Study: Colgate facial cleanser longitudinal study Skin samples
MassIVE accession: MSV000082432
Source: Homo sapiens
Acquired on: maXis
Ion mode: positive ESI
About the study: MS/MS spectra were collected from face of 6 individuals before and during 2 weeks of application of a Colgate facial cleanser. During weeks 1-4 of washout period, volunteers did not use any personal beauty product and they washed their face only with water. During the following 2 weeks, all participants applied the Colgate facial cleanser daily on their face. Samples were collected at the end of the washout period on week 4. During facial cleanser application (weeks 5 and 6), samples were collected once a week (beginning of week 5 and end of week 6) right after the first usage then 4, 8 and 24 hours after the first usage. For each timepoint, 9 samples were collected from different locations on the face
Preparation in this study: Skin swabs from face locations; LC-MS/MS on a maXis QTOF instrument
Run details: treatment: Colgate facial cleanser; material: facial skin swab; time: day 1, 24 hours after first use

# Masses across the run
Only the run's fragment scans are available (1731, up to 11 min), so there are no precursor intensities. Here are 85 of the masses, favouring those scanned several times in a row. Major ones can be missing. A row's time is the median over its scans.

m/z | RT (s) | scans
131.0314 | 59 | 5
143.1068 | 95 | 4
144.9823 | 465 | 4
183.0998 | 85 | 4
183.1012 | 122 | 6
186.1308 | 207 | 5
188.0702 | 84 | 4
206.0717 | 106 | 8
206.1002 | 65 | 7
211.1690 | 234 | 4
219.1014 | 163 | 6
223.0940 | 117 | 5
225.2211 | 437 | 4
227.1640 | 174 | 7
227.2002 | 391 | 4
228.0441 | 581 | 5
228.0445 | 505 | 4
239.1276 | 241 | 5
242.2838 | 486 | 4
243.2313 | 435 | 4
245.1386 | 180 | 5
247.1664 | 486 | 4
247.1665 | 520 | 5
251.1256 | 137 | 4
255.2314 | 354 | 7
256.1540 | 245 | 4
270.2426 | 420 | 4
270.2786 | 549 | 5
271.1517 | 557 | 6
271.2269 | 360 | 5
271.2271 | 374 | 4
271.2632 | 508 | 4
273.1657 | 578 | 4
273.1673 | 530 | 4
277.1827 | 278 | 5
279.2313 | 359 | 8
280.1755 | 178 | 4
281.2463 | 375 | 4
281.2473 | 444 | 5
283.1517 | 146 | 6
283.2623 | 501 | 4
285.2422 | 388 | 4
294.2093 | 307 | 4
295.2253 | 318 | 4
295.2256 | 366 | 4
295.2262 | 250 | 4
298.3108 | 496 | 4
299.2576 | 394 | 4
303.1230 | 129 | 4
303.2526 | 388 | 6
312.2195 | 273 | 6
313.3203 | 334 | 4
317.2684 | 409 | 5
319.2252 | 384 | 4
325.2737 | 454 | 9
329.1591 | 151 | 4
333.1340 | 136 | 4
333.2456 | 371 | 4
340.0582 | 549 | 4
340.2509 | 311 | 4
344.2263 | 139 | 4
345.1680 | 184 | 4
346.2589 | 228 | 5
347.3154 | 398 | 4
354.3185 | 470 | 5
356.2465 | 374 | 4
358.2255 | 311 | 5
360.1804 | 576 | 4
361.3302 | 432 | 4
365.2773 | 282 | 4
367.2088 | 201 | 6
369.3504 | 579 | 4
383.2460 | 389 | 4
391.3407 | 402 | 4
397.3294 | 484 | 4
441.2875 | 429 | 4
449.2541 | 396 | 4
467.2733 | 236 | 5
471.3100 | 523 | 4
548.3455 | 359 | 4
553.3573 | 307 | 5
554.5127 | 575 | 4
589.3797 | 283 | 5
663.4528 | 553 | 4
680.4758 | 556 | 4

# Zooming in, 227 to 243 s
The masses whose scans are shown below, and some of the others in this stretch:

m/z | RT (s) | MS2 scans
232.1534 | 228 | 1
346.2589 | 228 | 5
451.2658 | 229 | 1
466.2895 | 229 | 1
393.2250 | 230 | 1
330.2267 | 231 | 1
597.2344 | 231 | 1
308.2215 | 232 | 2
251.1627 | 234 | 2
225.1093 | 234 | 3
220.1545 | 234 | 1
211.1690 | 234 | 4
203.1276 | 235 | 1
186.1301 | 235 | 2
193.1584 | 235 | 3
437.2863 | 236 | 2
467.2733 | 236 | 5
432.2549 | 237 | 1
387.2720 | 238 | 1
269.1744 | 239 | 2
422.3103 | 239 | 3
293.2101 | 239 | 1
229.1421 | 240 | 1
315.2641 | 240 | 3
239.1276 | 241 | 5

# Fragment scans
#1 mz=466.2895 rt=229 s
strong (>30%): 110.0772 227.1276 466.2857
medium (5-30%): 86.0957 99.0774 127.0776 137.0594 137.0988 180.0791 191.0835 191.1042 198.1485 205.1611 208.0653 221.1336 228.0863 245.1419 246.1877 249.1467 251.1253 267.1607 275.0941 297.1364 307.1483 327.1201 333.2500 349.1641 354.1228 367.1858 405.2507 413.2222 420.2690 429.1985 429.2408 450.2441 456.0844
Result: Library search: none. Formula: undetermined. By mass alone: 86.0957 C5H12N+. Possible markers: 86.0957 (leucine or isoleucine immonium).

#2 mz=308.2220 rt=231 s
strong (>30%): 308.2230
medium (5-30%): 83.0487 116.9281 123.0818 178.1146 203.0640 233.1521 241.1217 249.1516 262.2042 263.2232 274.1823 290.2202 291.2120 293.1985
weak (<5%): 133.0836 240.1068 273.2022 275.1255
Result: The ion is C18H30NO3+. This scan alone may not settle the call.

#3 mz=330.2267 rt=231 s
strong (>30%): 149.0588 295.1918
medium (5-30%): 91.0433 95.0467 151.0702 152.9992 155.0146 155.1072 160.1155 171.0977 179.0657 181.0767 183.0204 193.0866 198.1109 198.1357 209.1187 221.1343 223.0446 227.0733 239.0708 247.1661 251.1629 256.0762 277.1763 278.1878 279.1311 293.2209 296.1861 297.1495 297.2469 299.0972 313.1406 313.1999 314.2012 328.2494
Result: Ion formula probably C17H32NO5+. Much of the strong signal is not assigned to this ion.

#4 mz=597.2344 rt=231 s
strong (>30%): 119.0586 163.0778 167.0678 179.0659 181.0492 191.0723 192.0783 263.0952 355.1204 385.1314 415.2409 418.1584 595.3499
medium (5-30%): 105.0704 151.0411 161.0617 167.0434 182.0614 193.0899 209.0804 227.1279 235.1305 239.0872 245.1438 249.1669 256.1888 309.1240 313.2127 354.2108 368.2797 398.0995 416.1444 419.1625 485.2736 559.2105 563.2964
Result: Ion formula probably C32H37O11+. This scan alone may not settle the call. Much of the strong signal is not assigned to this ion.

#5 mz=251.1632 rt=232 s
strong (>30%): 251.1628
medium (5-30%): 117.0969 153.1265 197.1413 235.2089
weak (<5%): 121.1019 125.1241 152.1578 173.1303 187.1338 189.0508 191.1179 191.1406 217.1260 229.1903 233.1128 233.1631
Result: Ion formula probably C15H23O3+. This scan alone may not settle the call.

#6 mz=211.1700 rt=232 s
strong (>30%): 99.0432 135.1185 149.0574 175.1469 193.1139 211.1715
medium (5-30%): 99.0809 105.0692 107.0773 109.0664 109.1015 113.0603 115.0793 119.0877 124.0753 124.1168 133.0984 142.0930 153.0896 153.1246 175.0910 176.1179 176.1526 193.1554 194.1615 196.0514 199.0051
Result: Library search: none. Formula: undetermined. By mass alone: 113.0603 C6H9O2+, 109.1015 C8H13+.

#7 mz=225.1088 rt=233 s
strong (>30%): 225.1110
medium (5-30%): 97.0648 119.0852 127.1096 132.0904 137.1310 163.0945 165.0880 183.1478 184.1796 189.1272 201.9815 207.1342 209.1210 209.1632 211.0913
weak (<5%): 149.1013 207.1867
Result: Ion formula probably C10H18NaO4+. This scan alone may not settle the call.

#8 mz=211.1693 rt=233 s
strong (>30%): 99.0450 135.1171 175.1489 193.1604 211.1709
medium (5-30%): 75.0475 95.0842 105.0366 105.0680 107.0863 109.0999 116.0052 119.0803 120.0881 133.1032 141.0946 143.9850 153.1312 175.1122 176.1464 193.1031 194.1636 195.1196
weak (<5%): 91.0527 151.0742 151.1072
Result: The ion is C13H23O2+.

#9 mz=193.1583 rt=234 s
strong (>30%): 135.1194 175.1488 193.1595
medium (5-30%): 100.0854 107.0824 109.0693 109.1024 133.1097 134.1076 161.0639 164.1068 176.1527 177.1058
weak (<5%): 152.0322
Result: The ion is C13H21O+. This scan alone may not settle the call.

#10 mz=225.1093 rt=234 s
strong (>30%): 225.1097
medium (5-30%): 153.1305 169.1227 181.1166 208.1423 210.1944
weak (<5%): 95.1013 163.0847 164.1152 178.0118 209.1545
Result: Ion formula probably C10H18NaO4+. This scan alone may not settle the call.

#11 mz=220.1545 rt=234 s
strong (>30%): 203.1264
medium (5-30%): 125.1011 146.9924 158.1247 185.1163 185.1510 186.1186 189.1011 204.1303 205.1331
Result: C10H22NO4+; most likely C10H18O4 as [M+NH4]+. No structure assigned. This scan alone may not settle the call.
Ranked candidates for C10H18O4 [M+NH4]+:
  Sebacic acid, O=C(O)CCCCCCCCC(=O)O (14%)
  (3,5,6-trimethyl-1,4-dioxan-2-yl)methyl acetate, CC(=O)OCC1OC(C)C(C)OC1C (6%)
  other (80%)

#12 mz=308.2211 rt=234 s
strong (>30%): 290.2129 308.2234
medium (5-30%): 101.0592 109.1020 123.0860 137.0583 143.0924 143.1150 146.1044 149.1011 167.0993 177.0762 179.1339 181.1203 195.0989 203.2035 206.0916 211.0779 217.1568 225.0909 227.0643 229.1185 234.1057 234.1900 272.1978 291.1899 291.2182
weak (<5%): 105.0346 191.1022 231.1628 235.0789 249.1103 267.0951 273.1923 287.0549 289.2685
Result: Ion formula probably C18H30NO3+.

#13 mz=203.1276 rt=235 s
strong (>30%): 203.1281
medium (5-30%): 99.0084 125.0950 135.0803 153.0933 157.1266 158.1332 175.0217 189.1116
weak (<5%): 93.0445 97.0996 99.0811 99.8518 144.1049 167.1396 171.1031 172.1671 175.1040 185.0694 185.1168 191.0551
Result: Elutes with scan 11, and the two masses fit one molecule, C10H18O4, as [M+NH4]+ there and [M+H]+ here. So this ion is probably C10H19O4+.

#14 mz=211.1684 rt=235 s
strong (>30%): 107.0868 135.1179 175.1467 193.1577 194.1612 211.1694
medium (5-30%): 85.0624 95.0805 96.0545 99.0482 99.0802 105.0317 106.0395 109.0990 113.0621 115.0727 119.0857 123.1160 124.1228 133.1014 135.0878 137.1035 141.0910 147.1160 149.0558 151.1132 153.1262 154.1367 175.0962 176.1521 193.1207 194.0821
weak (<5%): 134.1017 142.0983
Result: C13H23O2+; most likely C13H22O2 as [M+H]+. No structure assigned.

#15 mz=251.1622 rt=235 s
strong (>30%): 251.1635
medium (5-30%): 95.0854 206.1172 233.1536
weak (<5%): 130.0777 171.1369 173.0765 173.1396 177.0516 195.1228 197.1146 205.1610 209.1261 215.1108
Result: Ion formula probably C13H24NaO3+. This scan alone may not settle the call.

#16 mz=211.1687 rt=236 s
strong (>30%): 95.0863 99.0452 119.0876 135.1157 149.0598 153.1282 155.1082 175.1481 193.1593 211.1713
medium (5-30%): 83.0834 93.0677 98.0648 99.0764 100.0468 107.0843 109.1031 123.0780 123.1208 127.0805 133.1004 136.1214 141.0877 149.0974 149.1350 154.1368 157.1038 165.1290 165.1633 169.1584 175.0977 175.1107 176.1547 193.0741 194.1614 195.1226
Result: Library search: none. Formula: undetermined. Precursor loses H2O to 193.1593, 2 H2O to 175.1481, C2H2O to 169.1584, CH2O2 to 165.1633. By mass alone: 165.1633 C12H21+, 153.1282 C10H17O+, 99.0452 C5H7O2+, 95.0863 C7H11+.

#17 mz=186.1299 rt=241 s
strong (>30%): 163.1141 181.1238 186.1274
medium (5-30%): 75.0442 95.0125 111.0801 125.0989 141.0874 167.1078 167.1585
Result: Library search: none. Formula: undetermined.

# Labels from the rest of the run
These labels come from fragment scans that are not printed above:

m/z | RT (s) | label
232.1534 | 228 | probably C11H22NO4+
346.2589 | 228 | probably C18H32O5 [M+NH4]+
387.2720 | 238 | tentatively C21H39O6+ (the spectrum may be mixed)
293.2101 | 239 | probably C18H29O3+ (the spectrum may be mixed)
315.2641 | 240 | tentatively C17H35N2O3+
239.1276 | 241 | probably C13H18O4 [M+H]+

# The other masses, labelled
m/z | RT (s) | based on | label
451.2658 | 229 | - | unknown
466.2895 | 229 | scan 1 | unknown
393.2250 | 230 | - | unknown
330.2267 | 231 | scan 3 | tentatively C17H32NO5+ (the spectrum may be mixed)
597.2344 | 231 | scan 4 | tentatively C32H37O11+ (the spectrum may be mixed)
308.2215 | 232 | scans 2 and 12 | probably C18H30NO3+
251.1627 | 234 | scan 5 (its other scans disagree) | tentatively C15H23O3+
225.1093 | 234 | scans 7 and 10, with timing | probably [M+Na]+ of the molecule that gives 203.1276 (C10H18O4)
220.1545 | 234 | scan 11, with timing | probably [M+NH4]+ of the molecule that gives 203.1276 (C10H18O4)
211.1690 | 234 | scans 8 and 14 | probably C13H22O2 [M+H]+
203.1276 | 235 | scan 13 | probably C10H18O4 [M+H]+
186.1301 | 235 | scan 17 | unknown
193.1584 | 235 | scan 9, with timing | probably [M+H-H2O]+ of the molecule that gives 211.1690 (C13H22O2)
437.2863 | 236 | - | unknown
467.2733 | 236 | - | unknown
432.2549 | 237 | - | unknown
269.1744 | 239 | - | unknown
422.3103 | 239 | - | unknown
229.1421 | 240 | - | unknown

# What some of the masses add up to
- At 234 s, 2 masses probably come from one molecule, C13H22O2: 211.1690 [M+H]+ and 193.1584 [M+H-H2O]+.
- At 235 s, 3 masses probably come from one molecule, C10H18O4: 203.1276 [M+H]+, 225.1093 [M+Na]+ and 220.1545 [M+NH4]+.